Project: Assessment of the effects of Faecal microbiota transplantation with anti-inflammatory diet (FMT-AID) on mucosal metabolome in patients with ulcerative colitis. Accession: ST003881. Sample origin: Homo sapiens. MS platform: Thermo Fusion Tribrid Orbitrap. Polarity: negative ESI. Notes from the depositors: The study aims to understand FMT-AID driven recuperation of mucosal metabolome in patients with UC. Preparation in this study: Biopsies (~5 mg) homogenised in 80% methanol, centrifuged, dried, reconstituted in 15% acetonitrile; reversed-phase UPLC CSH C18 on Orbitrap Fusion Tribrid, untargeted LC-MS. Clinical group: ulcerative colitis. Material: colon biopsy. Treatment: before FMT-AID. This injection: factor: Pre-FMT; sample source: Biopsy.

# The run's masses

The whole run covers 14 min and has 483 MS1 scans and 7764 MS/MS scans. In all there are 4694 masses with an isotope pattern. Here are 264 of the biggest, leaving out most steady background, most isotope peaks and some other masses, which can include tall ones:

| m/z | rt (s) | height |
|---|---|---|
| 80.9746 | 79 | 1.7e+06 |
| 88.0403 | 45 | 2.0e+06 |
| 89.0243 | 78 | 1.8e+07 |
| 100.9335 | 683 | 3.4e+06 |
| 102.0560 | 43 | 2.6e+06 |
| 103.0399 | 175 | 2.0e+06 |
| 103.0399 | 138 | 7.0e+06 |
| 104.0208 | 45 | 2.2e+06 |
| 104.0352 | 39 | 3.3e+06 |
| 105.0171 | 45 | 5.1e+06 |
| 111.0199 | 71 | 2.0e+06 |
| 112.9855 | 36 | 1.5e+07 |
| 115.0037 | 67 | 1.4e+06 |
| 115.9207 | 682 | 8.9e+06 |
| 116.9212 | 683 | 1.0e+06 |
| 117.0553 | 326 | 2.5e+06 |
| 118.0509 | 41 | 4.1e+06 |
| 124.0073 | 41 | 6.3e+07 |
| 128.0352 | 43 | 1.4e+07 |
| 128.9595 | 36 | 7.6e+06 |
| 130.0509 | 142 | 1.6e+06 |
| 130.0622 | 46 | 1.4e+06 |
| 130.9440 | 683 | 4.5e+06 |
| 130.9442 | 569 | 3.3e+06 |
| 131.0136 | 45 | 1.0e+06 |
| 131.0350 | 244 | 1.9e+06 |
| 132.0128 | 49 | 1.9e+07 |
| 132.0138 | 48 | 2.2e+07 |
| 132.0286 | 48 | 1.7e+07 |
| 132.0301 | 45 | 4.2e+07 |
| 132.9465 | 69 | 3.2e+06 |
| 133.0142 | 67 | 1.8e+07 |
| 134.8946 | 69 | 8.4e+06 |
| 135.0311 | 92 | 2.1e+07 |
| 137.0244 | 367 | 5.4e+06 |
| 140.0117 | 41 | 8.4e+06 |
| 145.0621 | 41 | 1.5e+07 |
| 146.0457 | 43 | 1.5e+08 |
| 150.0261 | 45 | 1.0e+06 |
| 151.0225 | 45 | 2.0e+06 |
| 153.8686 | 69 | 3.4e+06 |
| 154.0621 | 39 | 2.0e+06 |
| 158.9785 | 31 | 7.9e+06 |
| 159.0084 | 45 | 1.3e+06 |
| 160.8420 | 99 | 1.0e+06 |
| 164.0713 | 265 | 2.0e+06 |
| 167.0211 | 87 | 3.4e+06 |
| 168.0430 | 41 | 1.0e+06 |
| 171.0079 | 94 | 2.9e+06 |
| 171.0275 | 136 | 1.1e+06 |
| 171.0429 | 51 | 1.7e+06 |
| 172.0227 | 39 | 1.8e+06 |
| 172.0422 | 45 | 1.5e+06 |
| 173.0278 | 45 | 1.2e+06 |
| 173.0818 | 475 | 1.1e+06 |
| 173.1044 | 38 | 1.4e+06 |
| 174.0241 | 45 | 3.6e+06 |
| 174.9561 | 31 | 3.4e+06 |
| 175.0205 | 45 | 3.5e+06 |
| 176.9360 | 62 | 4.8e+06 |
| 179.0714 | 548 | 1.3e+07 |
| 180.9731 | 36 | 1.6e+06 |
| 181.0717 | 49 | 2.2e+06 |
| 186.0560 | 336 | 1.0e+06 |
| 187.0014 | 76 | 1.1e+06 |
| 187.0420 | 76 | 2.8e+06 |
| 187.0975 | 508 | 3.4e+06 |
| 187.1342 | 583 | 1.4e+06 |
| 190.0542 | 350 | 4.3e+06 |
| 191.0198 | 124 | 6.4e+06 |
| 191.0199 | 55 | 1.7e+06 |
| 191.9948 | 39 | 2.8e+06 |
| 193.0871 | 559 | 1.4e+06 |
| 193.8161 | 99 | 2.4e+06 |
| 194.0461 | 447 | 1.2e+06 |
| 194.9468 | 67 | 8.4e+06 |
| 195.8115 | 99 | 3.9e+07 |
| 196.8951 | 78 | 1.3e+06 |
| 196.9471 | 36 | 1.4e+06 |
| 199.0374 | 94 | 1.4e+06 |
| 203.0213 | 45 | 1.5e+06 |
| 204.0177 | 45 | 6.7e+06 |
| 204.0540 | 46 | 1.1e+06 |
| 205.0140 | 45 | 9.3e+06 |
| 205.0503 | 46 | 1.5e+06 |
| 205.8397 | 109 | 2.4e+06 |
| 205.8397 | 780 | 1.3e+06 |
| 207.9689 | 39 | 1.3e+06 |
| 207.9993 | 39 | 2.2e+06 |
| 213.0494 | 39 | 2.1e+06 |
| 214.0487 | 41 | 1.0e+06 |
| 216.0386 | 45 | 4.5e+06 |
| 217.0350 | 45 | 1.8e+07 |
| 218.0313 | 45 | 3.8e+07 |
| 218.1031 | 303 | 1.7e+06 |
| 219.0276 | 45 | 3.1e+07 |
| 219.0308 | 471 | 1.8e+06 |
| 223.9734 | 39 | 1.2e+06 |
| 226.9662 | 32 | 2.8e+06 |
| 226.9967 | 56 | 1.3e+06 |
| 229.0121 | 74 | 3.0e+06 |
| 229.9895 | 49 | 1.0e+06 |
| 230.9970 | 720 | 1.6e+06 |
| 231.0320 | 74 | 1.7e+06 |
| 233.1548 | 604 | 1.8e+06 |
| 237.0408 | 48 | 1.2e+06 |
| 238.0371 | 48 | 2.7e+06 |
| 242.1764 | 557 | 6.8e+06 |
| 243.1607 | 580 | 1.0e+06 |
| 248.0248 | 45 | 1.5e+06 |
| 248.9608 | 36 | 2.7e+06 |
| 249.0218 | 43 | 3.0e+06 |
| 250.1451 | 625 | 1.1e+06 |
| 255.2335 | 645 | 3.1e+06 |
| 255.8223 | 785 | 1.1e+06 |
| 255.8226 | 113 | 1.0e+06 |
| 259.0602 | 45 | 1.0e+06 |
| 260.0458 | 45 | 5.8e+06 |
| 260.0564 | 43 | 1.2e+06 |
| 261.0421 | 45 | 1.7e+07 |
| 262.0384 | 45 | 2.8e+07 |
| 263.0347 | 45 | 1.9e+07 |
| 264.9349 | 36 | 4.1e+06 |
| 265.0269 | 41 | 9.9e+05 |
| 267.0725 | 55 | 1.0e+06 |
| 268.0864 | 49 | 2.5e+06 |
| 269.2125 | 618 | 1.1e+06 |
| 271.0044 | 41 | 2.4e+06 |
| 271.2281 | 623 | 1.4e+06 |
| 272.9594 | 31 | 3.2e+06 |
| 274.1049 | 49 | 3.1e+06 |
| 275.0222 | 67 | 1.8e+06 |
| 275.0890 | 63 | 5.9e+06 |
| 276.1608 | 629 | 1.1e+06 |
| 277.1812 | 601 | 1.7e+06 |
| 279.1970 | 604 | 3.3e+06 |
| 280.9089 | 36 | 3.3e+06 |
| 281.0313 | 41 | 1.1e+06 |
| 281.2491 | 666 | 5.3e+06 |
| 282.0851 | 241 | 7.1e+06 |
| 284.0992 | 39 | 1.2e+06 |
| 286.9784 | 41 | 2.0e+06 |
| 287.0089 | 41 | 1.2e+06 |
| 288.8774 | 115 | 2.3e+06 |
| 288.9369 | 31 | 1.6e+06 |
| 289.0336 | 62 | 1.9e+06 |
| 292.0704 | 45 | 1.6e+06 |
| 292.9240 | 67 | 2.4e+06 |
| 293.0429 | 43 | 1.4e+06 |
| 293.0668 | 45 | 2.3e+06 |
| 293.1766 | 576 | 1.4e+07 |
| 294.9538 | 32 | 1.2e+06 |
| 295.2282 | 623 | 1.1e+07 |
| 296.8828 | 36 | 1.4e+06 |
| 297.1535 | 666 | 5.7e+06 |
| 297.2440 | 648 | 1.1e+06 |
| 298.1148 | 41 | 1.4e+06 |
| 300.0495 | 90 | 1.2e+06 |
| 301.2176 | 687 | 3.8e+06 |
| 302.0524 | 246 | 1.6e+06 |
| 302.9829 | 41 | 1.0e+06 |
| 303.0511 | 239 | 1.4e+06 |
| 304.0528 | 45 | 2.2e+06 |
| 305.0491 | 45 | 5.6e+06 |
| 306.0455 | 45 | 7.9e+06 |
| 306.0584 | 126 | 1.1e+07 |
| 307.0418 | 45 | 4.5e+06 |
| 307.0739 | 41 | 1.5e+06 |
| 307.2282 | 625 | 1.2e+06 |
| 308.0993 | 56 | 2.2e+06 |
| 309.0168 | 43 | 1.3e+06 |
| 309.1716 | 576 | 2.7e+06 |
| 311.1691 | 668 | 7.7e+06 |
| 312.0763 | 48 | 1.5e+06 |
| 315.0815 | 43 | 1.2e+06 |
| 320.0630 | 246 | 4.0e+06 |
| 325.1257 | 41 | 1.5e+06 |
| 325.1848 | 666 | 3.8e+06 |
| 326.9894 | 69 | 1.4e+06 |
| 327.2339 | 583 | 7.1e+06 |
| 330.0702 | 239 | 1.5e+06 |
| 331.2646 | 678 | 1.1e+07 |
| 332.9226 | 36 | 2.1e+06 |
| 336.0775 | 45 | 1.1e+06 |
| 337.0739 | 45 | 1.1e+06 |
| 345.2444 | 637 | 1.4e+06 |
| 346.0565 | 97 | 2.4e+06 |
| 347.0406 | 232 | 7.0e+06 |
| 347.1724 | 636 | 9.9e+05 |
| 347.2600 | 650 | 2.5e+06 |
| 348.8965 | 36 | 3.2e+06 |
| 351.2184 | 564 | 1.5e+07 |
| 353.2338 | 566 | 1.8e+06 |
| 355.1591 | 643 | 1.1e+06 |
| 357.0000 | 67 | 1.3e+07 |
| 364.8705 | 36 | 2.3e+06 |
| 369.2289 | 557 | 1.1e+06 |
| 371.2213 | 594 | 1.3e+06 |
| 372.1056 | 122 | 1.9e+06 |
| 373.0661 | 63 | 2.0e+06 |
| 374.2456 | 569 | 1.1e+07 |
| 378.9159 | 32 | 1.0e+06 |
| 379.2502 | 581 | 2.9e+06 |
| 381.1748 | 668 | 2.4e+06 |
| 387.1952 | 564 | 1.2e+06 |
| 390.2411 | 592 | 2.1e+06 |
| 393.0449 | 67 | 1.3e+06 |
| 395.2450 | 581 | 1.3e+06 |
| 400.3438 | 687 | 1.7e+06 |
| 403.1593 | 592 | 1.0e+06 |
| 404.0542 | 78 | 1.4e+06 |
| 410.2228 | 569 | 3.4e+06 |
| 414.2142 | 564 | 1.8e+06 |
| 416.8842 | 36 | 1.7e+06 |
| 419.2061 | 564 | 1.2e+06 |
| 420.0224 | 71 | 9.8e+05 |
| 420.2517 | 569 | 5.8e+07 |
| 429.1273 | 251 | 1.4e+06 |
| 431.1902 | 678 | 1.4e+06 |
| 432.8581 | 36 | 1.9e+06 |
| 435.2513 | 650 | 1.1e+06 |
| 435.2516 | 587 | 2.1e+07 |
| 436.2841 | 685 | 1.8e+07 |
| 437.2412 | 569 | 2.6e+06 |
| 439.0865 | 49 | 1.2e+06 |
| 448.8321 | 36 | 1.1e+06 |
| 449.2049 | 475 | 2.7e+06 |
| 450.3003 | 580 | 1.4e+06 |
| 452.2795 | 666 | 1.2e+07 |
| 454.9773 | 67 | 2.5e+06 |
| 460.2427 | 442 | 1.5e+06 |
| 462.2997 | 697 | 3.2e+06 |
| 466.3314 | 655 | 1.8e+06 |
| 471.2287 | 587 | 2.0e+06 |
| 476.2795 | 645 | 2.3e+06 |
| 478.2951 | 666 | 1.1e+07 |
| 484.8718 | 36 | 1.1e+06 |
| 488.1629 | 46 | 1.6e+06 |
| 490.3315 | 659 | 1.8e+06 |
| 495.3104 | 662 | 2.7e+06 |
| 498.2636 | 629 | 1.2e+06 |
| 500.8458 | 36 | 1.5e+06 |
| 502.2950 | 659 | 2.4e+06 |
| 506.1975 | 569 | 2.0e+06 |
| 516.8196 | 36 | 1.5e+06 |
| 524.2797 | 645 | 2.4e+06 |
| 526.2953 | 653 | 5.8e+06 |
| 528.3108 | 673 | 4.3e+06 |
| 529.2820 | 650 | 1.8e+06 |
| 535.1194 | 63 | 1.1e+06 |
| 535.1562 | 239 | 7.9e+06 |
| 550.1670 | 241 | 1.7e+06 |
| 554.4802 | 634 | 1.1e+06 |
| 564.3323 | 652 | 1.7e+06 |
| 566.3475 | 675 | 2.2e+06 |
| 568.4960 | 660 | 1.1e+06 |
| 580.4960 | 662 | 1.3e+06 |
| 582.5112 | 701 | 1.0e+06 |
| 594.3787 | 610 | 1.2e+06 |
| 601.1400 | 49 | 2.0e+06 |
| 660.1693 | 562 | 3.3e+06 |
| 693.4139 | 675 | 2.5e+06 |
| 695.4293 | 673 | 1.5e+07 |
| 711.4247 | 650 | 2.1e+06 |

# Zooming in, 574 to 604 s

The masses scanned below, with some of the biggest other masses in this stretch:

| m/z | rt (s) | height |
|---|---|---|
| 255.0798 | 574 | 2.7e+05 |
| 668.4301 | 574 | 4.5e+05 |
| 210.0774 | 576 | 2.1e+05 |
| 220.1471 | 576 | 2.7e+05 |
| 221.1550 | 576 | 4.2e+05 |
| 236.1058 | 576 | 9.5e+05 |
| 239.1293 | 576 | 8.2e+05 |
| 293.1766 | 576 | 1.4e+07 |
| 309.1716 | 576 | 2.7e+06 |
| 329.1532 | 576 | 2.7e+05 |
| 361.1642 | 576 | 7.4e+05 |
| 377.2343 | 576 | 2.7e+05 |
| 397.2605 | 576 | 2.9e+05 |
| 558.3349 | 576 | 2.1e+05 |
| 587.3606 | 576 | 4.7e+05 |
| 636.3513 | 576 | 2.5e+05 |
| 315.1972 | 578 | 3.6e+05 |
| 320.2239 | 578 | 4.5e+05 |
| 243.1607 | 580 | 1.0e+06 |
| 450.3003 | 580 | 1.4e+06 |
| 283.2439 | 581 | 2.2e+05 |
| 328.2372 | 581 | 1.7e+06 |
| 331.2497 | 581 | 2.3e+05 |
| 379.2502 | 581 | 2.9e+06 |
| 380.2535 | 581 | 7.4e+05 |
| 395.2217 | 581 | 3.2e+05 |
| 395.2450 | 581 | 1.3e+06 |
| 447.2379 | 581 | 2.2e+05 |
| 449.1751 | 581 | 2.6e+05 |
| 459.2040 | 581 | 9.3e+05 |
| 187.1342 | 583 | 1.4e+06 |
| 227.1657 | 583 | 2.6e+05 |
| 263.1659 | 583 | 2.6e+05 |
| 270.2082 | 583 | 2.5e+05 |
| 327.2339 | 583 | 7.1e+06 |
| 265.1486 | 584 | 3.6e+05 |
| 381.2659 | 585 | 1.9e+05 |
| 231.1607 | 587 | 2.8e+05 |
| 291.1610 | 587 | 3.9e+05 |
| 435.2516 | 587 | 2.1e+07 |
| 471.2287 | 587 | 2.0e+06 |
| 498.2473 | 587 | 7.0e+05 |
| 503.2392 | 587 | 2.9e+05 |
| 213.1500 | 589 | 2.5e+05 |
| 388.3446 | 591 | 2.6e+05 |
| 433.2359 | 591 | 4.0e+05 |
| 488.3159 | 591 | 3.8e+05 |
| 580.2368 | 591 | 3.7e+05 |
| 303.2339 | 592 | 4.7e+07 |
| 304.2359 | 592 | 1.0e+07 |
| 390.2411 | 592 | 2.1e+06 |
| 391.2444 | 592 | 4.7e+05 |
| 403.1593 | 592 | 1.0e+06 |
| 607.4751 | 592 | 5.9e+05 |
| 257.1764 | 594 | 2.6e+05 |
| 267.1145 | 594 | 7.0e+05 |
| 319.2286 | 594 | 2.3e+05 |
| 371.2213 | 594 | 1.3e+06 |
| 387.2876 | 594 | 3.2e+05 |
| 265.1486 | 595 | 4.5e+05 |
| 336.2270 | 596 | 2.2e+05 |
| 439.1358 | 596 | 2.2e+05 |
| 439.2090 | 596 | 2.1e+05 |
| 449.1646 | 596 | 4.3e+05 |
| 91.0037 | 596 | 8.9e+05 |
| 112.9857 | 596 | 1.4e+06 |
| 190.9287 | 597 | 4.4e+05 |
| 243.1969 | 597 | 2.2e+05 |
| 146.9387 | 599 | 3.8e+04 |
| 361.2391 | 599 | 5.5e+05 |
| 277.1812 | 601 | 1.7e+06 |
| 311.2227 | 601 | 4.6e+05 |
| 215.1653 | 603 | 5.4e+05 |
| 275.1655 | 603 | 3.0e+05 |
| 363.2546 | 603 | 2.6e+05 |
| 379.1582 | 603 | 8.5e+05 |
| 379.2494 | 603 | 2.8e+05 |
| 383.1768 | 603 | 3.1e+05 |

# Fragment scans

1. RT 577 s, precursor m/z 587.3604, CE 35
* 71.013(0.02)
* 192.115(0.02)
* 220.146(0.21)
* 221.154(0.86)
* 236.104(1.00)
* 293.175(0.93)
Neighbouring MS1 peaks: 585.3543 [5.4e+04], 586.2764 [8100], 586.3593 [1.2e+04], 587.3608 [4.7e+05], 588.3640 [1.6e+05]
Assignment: Best ion formula, uncertain: C34H51O8-.
Fragment ions:
220.146 C14H20O2-•
221.154 C14H21O2-
236.104 C13H16O4-•
293.175 C17H25O4-

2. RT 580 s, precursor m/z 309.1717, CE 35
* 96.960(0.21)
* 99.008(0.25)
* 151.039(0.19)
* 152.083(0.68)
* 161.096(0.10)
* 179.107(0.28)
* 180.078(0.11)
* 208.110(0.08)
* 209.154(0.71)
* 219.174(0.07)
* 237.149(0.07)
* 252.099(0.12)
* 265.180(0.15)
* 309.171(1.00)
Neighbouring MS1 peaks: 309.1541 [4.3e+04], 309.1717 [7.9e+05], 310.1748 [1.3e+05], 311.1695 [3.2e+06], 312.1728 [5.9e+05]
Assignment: Ion formula C17H25O5-; adduct and structure open.
Fragment ions:
99.008 C4H3O3-
151.039 C8H7O3-
152.083 C9H12O2-•
161.096 C11H13O-
179.107 C11H15O2-
180.078 C10H12O3-•
208.110 C12H16O3-•
209.154 C13H21O2-
219.174 C15H23O-
237.149 C14H21O3-
252.099 C13H16O5-•
265.180 C16H25O3-
309.171 C17H25O5- precursor

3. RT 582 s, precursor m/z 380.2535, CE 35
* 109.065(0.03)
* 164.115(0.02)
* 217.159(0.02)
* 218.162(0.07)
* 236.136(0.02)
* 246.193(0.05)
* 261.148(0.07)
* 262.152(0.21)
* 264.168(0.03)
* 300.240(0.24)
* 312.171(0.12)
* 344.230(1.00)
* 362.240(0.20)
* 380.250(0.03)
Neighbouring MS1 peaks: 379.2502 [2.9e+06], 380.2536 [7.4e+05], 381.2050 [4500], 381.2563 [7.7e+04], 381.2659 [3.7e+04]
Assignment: Ion formula C22H35O5-; adduct and structure open. The selected precursor is its M+1 isotope peak.

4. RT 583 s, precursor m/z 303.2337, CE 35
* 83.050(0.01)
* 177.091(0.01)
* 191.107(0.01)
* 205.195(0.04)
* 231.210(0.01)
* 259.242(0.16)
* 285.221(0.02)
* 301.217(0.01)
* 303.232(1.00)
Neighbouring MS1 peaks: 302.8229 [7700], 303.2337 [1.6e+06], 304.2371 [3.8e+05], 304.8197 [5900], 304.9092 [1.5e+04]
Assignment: C20H32O2, [M-H]-: FA 20:4 or an isomer (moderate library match). Belongs to fatty acid.
Fragment ions:
83.050 C5H7O-
177.091 C11H13O2-
191.107 C12H15O2-
205.195 C15H25-
231.210 C17H27-
259.242 C19H31-
285.221 C20H29O-
303.232 C20H31O2- precursor

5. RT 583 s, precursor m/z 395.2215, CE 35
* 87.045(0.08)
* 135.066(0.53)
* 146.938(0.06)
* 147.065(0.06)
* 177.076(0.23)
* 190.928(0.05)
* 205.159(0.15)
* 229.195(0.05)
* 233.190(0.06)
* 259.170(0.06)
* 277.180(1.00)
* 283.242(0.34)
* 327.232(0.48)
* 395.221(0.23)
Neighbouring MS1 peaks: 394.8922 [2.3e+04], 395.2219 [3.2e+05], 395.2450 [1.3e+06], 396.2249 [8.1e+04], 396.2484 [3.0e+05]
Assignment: Probably FA 22:6, C22H32O2, as [M-H+HCOONa]-. This ion alone may not settle the call. The spectrum may be mixed.
Fragment ions:
87.045 C4H7O2-
135.066 C5H11O4-
147.065 C6H11O4-
205.159 C14H21O-
229.195 C17H25-
233.190 C16H25O-
259.170 C17H23O2-
277.180 C17H25O3-
283.242 C21H31-
327.232 C22H31O2-
395.221 C23H32NaO4- precursor

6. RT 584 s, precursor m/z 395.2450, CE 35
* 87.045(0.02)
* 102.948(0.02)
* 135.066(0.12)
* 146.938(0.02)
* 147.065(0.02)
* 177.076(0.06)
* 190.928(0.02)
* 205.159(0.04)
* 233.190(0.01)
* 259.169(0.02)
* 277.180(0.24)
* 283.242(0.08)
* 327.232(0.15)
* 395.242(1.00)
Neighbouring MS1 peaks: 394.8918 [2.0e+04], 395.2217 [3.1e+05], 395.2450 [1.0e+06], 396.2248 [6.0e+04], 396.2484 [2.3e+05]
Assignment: [M-H]- of C22H36O6; best candidate, uncertain: CC(C)(C)c1cc(CCC(=O)OCC(CO)(CO)CO)cc(C(C)(C)C)c1O.
Candidates for C22H36O6 [M-H]-, with the chance of each:
CC(C)(C)c1cc(CCC(=O)OCC(CO)(CO)CO)cc(C(C)(C)C)c1O, p=64%
CCCCc1cc(CCC(=O)OCC(CO)(CO)CO)cc(CCCC)c1O, p=5%
something else, p=31%
Fragment ions:
87.045 C4H7O2-
135.066 C5H11O4-
147.065 C6H11O4-
177.076 C7H13O5-
205.159 C14H21O-
233.190 C16H25O-
259.169 C17H23O2-
277.180 C17H25O3-
283.242 C21H31-
395.242 C22H35O6- precursor

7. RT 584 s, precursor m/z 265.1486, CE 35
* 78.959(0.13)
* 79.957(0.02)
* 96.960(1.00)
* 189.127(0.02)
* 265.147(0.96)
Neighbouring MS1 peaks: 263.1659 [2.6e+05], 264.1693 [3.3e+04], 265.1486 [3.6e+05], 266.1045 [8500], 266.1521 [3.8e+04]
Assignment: Dodecyl sulfate, CCCCCCCCCCCCOS(=O)(=O)O or a close isomer (C12H26O4S, [M-H]-). Likely class: Organic sulfuric acids and derivatives.
Fragment ions:
96.960 HO4S-
265.147 C12H25O4S- precursor

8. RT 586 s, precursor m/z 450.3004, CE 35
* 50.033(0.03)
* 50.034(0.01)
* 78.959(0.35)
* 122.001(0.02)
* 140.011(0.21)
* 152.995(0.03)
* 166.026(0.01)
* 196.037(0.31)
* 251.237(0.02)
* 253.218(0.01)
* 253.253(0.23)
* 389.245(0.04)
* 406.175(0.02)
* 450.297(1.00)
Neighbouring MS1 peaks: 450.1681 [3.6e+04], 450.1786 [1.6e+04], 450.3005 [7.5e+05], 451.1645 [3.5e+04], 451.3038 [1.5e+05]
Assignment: Ion formula C22H45NO6P-; adduct and structure open. Likely class: Glycerophospholipids.
Fragment ions:
78.959 O3P-
122.001 C2H5NO3P-
140.011 C2H7NO4P-
152.995 C3H6O5P-
196.037 C5H11NO5P-
251.237 C17H31O-
253.253 C17H33O-
389.245 C20H38O5P-
450.297 C22H45NO6P- precursor

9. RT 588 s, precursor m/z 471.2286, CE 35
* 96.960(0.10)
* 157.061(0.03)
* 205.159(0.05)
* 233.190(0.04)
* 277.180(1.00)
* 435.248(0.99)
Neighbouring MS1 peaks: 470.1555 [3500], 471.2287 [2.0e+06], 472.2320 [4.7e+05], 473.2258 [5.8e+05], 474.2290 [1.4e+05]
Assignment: Ion C23H36ClN2O6-, likely [M+Cl]- of C23H36N2O6; structure open. Likely class: Carboxylic acids and derivatives.
Candidates for C23H36N2O6 [M+Cl]-, with the chance of each:
CC(C)(C)c1cc(CCC(=O)OCCNC(=O)C(=O)NCCO)cc(C(C)(C)C)c1O (in silico), p=21%
something else, p=79%
Fragment ions:
205.159 C14H21O-
233.190 C16H25O-
277.180 C17H25O3-
435.248 C23H35N2O6-

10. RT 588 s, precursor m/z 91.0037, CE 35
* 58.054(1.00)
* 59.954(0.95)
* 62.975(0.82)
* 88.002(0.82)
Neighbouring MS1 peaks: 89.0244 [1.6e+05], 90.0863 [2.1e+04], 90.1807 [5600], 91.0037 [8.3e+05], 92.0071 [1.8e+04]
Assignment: Best ion formula, uncertain: C2H3O4-. Some main peaks are unassigned, so the spectrum may be mixed.

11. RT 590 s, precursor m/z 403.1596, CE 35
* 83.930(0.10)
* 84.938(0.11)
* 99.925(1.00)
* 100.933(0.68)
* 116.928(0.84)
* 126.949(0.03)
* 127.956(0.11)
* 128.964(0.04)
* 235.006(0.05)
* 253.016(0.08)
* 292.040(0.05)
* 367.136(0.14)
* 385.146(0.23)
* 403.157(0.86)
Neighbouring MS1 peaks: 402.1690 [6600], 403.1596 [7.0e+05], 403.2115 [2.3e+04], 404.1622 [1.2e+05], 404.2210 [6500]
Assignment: Likely iron adduct ion: FeC18H34NO3Cl-.

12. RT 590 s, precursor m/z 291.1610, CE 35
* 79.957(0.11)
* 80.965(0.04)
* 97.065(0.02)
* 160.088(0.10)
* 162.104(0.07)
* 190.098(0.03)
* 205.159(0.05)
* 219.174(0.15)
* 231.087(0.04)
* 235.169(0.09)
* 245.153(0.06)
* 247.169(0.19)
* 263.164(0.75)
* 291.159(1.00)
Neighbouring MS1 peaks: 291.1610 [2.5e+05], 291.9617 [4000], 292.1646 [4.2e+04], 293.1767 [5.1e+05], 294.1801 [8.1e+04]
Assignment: Ion formula C17H23O4-; adduct and structure open.
Fragment ions:
160.088 C11H12O-•
205.159 C14H21O-
219.174 C15H23O-
235.169 C15H23O2-
245.153 C16H21O2-
247.169 C16H23O2-
263.164 C16H23O3-
291.159 C17H23O4- precursor

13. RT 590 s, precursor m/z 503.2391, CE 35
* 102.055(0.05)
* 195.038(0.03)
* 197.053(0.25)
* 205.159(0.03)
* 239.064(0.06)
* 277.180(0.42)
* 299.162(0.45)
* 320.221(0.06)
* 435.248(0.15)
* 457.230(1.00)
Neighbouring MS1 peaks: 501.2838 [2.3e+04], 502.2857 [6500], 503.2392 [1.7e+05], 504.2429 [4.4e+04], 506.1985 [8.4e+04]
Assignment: Appears at about the same time as scan 9, and together they fit one molecule, C23H36N2O6, as [M+Cl]- there and [M-H+HCOONa]- here. The ion is then C24H36N2NaO8-.
Fragment ions:
102.055 C4H8NO2-
197.053 C6H10N2NaO4-
239.064 C8H12N2NaO5-
277.180 C17H25O3-
299.162 C17H24NaO3-
320.221 C19H30NO3-
435.248 C23H35N2O6-
457.230 C23H34N2NaO6-

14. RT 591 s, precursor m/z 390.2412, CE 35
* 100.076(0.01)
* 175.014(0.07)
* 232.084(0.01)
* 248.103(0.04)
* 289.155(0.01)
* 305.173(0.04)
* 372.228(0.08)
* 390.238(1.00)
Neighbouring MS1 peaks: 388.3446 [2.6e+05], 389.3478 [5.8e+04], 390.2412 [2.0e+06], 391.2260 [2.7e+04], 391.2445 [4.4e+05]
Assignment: Ion C21H32N3O4-, likely [M-H]- of C21H33N3O4; structure open.
Candidates for C21H33N3O4 [M-H]-, with the chance of each:
CC(C)(C)C(=O)Nc1cc(NC(=O)C(C)(C)C)c(O)c(NC(=O)C(C)(C)C)c1 (in silico), p=14%
CC(C)(C)NC(=O)c1cc(NC(=O)C(C)(C)C)c(O)c(NC(=O)C(C)(C)C)c1, p=6%
CC(C)(C)NC(=O)c1cc(NC(=O)C(C)(C)C)cc(NC(=O)C(C)(C)C)c1O, p=3%
something else, p=77%
Fragment ions:
100.076 C5H10NO-
232.084 C12H12N2O3-•
248.103 C12H14N3O3-
289.155 C16H21N2O3-
305.173 C18H25O4-
372.228 C21H30N3O3-
390.238 C21H32N3O4- precursor

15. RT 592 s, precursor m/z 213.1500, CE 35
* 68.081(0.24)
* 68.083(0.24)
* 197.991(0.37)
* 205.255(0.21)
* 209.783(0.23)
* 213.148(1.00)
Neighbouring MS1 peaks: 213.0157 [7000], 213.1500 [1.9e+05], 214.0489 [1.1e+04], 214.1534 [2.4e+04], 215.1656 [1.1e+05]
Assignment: Best ion formula, uncertain: C12H21O3-. Some main peaks are unassigned, so the spectrum may be mixed.

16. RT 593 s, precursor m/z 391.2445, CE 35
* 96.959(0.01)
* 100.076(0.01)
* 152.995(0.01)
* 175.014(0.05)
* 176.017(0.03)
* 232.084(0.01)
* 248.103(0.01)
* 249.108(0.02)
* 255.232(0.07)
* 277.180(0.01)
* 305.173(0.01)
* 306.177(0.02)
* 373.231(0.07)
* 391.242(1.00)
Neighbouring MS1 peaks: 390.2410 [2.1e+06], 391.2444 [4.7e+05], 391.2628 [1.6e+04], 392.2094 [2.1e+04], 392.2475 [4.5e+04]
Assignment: Best ion formula, uncertain: C21H32N3O4-. The selected precursor is its M+1 isotope peak.

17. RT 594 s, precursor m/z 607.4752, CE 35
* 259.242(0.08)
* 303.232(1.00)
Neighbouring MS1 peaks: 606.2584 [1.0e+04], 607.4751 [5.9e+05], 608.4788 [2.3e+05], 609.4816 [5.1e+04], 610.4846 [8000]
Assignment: Elutes with scan 4, and together they fit one molecule, C20H32O2, as [M-H]- there and [2M-H]- here. So this ion is probably C40H63O4-.
Fragment ions:
259.242 C19H31-
303.232 C20H31O2-

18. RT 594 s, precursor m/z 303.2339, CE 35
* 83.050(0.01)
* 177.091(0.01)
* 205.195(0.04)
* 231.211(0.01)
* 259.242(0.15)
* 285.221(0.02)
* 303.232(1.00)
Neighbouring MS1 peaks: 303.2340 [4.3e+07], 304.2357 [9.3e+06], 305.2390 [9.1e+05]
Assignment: Ion formula C20H31O2-; adduct and structure open. Likely class: Fatty Acyls. Possibly formed in the source.
Fragment ions:
83.050 C5H7O-
177.091 C11H13O2-
205.195 C15H25-
231.211 C17H27-
259.242 C19H31-
285.221 C20H29O-
303.232 C20H31O2- precursor

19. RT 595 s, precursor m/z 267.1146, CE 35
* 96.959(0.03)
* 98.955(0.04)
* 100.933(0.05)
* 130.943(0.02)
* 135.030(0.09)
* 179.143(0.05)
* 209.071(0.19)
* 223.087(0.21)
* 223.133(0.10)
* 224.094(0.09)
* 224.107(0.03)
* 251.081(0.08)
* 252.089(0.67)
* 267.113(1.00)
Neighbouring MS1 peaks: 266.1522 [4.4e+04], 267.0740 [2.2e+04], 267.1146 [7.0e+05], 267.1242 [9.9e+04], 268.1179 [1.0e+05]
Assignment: Ion C16H15N2O2-, likely [M-H]- of C16H16N2O2; structure open.
Candidates for C16H16N2O2 [M-H]-, with the chance of each:
CC1=CC(C)=NC1=C1C(=O)C(c2[nH]c(C)cc2C)C1=O, p=24%
CC1=CC(C)N2C(=O)C3=C4C(C)=CC(C)N4C(=O)C3=C12, p=14%
C=C1C=C(C)c2cc3c(C)cc(O)nc3c(O)c2N1C, p=4%
something else, p=58%
Fragment ions:
209.071 C13H9N2O-
223.087 C14H11N2O-
224.094 C14H12N2O-•
224.107 C15H14NO-
251.081 C15H11N2O2-
252.089 C15H12N2O2-•
267.113 C16H15N2O2- precursor

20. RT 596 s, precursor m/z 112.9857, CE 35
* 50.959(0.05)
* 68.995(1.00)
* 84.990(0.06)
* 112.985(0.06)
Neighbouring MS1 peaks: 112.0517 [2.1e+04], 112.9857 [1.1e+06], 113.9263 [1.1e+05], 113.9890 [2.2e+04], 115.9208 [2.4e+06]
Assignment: [M-H]- of C2HF3O2; best candidate, uncertain: Trifluoroacetic acid, O=C(O)C(F)(F)F. Likely class: Carboxylic acids and derivatives.
Candidates for C2HF3O2 [M-H]-, with the chance of each:
Trifluoroacetic acid, O=C(O)C(F)(F)F, p=51%
2,2-difluoro-2-hydroxyacetyl fluoride, O=C(F)C(O)(F)F, p=13%
difluoromethyl carbonofluoridate, O=C(F)OC(F)F, p=3%
something else, p=33%
Fragment ions:
68.995 CF3-
84.990 CF3O-
112.985 C2F3O2- precursor

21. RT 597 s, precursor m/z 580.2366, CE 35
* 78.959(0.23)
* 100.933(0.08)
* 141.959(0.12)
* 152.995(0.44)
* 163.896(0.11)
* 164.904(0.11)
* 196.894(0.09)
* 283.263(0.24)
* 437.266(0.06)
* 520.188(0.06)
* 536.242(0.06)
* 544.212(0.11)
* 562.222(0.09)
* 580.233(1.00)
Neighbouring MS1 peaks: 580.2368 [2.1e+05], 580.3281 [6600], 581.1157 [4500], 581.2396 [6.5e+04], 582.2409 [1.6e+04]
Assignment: Mass differences fit H2O to 562.222, 2 H2O to 544.212, CO2 to 536.242. Formula: undetermined. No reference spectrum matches.

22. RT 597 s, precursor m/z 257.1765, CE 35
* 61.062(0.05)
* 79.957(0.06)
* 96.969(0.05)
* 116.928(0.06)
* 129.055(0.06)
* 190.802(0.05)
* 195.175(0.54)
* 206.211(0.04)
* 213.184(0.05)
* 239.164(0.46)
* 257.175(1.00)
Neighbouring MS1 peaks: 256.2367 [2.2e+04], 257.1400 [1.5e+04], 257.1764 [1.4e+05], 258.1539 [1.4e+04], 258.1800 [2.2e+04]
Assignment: Probably FA 14:1;O2, C14H26O4, as [M-H]-.
Fragment ions:
129.055 C6H9O3-
195.175 C13H23O-
213.184 C13H25O2-
239.164 C14H23O3-
257.175 C14H25O4- precursor

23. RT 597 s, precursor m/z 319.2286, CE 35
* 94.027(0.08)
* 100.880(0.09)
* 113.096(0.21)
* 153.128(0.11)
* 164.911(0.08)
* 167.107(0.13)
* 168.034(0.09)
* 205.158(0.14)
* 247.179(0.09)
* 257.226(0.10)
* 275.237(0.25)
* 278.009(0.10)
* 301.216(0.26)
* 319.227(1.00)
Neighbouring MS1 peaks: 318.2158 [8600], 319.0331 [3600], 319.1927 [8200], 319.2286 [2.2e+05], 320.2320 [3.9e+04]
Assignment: Ion formula C20H31O3-; adduct and structure open.
Fragment ions:
113.096 C7H13O-
153.128 C10H17O-
167.107 C10H15O2-
205.158 C14H21O-
257.226 C19H29-
275.237 C19H31O-
301.216 C20H29O2-
319.227 C20H31O3- precursor

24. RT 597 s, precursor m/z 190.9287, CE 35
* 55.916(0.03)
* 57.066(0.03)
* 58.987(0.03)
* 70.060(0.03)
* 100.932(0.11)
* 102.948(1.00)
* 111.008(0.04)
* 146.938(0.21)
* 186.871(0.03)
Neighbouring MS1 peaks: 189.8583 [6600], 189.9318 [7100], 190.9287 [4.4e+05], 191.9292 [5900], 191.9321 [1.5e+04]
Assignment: Reads as inorganic or metal-containing ion.

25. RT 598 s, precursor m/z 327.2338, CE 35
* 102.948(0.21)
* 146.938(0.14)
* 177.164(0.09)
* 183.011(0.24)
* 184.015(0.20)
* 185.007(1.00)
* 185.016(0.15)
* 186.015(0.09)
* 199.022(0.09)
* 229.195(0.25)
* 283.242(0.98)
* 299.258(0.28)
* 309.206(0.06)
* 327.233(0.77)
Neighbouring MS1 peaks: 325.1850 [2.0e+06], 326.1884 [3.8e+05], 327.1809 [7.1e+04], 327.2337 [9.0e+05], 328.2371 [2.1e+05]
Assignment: This mass peaks at the same time as that of scan 5, and the two masses fit one molecule, C22H32O2, as [M-H+HCOONa]- there and [M-H]- here. The ion is then C22H31O2-.

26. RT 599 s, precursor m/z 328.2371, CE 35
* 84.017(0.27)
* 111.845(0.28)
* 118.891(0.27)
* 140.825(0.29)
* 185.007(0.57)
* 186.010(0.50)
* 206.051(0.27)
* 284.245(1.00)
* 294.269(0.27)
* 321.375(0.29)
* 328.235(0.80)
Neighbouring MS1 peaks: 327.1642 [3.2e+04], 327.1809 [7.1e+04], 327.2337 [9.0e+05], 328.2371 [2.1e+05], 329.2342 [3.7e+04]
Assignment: Ion formula C22H31O2-; adduct and structure open. The selected precursor is its M+1 isotope peak.

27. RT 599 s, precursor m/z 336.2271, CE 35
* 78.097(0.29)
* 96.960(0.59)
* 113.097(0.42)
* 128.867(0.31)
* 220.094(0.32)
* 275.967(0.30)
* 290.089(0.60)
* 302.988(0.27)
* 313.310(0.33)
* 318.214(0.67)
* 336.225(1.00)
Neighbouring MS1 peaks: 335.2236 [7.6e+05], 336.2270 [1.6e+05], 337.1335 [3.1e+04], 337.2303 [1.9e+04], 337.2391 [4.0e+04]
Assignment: Ion formula C20H31O4-; adduct and structure open. The selected precursor is its M+1 isotope peak.

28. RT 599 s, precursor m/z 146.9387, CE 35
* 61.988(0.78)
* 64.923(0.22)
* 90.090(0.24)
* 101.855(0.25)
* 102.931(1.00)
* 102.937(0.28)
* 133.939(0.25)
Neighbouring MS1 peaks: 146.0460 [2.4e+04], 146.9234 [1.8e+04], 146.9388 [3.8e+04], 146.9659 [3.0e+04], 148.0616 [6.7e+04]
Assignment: Reads as inorganic or metal-containing ion. The spectrum may be mixed.

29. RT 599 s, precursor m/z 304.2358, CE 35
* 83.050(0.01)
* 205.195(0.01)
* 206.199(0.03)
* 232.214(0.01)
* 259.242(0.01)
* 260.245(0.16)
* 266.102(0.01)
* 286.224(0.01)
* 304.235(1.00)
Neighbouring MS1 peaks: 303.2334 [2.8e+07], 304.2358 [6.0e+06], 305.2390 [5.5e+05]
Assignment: Best ion formula, uncertain: C20H31O2-. The selected precursor is its M+1 isotope peak.

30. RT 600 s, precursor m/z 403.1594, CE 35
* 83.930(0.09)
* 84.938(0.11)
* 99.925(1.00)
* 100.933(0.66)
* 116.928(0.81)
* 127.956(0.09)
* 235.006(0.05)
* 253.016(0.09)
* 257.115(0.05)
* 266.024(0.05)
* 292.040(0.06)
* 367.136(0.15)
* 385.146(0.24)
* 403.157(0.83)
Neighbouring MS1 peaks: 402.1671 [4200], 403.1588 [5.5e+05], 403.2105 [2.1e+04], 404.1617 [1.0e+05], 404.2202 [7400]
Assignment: Likely iron adduct ion: FeC18H34NO3Cl-.

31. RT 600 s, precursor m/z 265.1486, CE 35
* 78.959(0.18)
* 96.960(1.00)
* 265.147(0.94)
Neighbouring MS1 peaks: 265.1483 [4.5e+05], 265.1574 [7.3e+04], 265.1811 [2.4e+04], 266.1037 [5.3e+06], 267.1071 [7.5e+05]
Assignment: [M-H]- of C12H26O4S; probably Dodecyl sulfate, CCCCCCCCCCCCOS(=O)(=O)O or a near isomer. Likely class: Organic sulfuric acids and derivatives.
Fragment ions:
96.960 HO4S-
265.147 C12H25O4S- precursor

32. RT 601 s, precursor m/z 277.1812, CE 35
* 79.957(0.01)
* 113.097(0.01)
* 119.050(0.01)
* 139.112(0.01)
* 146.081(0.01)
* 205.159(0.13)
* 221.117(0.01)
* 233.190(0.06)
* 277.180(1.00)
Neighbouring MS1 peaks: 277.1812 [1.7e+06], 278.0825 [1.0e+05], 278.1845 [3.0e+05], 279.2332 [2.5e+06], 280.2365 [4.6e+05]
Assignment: Ion formula C17H25O3-; adduct and structure open.
Fragment ions:
113.097 C7H13O-
119.050 C8H7O-
205.159 C14H21O-
221.117 C13H17O3-
233.190 C16H25O-
277.180 C17H25O3- precursor

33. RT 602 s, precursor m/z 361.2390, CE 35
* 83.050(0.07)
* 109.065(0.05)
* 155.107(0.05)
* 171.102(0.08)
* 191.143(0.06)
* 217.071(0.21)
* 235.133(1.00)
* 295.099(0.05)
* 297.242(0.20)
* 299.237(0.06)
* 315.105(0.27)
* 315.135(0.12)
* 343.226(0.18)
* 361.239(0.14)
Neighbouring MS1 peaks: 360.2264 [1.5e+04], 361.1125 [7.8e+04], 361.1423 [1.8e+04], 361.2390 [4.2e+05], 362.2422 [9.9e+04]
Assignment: Ion C22H33O4-, likely [M-H]- of C22H34O4; structure open.
Candidates for C22H34O4 [M-H]-, with the chance of each:
C=CC1CC(=O)C(CC=CCCCC(=O)O)C1C=CC(O)CCCCC, p=12%
O=C(O)CCCC=CCC1C2CCC(O2)C1C=CC(O)C1CCCCC1, p=4%
something else, p=84%
Fragment ions:
83.050 C5H7O-
109.065 C7H9O-
155.107 C9H15O2-
171.102 C9H15O3-
191.143 C13H19O-
235.133 C14H19O3-
299.237 C21H31O-
343.226 C22H31O3-
361.239 C22H33O4- precursor

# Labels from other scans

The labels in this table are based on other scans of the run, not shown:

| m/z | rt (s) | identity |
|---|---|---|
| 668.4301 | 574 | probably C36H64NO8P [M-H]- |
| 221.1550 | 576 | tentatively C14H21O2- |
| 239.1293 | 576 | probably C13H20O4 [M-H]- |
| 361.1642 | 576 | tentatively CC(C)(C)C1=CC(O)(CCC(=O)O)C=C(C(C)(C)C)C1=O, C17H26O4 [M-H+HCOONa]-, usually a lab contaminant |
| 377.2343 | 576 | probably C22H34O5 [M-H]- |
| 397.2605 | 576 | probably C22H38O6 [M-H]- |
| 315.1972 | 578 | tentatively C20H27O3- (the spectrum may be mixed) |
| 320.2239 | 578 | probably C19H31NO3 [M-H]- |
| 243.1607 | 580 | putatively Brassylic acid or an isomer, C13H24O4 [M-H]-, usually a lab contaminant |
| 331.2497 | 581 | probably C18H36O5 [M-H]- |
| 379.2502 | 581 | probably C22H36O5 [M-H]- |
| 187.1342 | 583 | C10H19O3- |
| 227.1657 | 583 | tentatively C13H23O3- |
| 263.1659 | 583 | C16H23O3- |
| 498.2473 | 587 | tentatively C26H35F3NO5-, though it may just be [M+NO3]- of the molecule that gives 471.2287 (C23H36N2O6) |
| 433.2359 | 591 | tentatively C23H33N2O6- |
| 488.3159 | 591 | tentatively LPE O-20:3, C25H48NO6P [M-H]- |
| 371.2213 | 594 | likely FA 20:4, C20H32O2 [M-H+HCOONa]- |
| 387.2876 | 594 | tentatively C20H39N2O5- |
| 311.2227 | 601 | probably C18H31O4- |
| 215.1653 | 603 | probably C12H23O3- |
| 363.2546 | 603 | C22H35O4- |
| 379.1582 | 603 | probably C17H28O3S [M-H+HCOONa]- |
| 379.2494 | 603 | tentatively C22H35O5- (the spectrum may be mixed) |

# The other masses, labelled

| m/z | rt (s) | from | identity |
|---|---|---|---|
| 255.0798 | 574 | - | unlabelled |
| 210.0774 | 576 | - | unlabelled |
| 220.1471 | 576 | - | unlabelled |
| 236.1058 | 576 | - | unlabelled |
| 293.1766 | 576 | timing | probably [M-H]- of the molecule that gives 361.1642 (tentatively CC(C)(C)C1=CC(O)(CCC(=O)O)C=C(C(C)(C)C)C1=O), usually a lab contaminant |
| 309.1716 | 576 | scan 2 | C17H25O5- |
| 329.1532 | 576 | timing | probably [M+Cl]- of the molecule that gives 361.1642 (tentatively CC(C)(C)C1=CC(O)(CCC(=O)O)C=C(C(C)(C)C)C1=O), usually a lab contaminant |
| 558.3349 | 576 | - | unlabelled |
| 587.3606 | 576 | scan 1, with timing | probably [2M-H]- of the molecule that gives 361.1642 (tentatively CC(C)(C)C1=CC(O)(CCC(=O)O)C=C(C(C)(C)C)C1=O), usually a lab contaminant |
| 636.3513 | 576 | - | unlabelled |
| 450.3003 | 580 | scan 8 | C22H45NO6P- |
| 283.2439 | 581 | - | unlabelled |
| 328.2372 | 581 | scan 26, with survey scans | probably an isotope peak of 327.2339 |
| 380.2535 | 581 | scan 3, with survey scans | probably an isotope peak of 379.2502 |
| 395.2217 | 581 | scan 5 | likely FA 22:6, C22H32O2 [M-H+HCOONa]- (the spectrum may be mixed) |
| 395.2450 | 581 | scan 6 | tentatively CC(C)(C)c1cc(CCC(=O)OCC(CO)(CO)CO)cc(C(C)(C)C)c1O, C22H36O6 [M-H]-, usually a lab contaminant |
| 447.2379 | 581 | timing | probably [M-H+HCOONa]- of the molecule that gives 379.2502 (C22H36O5) |
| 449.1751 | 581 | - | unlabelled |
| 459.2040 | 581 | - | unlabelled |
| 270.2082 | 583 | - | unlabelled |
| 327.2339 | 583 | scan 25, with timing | probably [M-H]- of the molecule that gives 395.2217 (likely FA 22:6) |
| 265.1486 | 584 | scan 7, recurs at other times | Dodecyl sulfate or an isomer, C12H26O4S [M-H]-, usually a lab contaminant (perhaps background, or a peak's tail) |
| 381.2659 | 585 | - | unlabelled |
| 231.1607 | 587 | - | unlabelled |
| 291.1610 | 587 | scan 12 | C17H23O4- |
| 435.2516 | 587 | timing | probably [M-H]- of the molecule that gives 471.2287 (C23H36N2O6) |
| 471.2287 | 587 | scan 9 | probably C23H36N2O6 [M+Cl]- |
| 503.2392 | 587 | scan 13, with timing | probably [M-H+HCOONa]- of the molecule that gives 471.2287 (C23H36N2O6) |
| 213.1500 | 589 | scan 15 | tentatively C12H21O3- (the spectrum may be mixed) |
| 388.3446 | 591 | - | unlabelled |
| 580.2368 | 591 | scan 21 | unlabelled |
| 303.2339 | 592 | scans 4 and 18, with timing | probably [M-H]- of the molecule that gives 371.2213 (likely FA 20:4) |
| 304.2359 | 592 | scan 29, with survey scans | probably an isotope peak of 303.2339 |
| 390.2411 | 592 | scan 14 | probably C21H33N3O4 [M-H]- |
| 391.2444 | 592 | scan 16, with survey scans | probably an isotope peak of 390.2411 |
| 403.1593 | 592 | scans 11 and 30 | probably an iron adduct ion |
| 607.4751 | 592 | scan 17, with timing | probably [2M-H]- of the molecule that gives 371.2213 (likely FA 20:4) |
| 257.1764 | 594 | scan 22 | likely FA 14:1;O2, C14H26O4 [M-H]- |
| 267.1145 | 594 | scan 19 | probably C16H16N2O2 [M-H]- |
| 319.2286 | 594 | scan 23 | C20H31O3- |
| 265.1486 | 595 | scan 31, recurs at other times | likely Dodecyl sulfate or an isomer, C12H26O4S [M-H]-, usually a lab contaminant (perhaps background, or a peak's tail) |
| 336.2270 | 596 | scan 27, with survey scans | probably an isotope peak of 335.2236 |
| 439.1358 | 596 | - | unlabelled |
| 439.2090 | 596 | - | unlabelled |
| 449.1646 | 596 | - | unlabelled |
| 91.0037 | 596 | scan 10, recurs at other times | tentatively C2H3O4- (the spectrum may be mixed) (perhaps background, or a peak's tail) |
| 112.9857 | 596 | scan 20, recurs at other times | tentatively Trifluoroacetic acid, C2HF3O2 [M-H]-, usually a lab contaminant (perhaps background, or a peak's tail) |
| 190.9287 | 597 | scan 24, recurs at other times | probably an inorganic or metal-containing ion (perhaps background, or a peak's tail) |
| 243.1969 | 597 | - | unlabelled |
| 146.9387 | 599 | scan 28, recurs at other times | probably an inorganic or metal-containing ion (perhaps background, or a peak's tail) |
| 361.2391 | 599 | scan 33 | probably C22H34O4 [M-H]- |
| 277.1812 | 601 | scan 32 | C17H25O3- |
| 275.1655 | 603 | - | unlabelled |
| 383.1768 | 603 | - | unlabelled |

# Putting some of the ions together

- At 576 s, 4 masses probably come from one molecule, tentatively CC(C)(C)C1=CC(O)(CCC(=O)O)C=C(C(C)(C)C)C1=O (C17H26O4), usually a lab contaminant: 361.1642 [M-H+HCOONa]-, 293.1766 [M-H]-, 329.1532 [M+Cl]- and 587.3606 [2M-H]-.
- At 581 s, 2 masses probably come from one molecule, likely FA 22:6 (C22H32O2): 395.2217 [M-H+HCOONa]- and 327.2339 [M-H]-.
- At 581 s, 2 masses probably come from one molecule, C22H36O5: 379.2502 [M-H]- and 447.2379 [M-H+HCOONa]-.
- At 587 s, 3 masses probably come from one molecule, C23H36N2O6: 471.2287 [M+Cl]-, 435.2516 [M-H]- and 503.2392 [M-H+HCOONa]-.
- At 594 s, 3 masses probably come from one molecule, likely FA 20:4 (C20H32O2): 371.2213 [M-H+HCOONa]-, 303.2339 [M-H]- and 607.4751 [2M-H]-.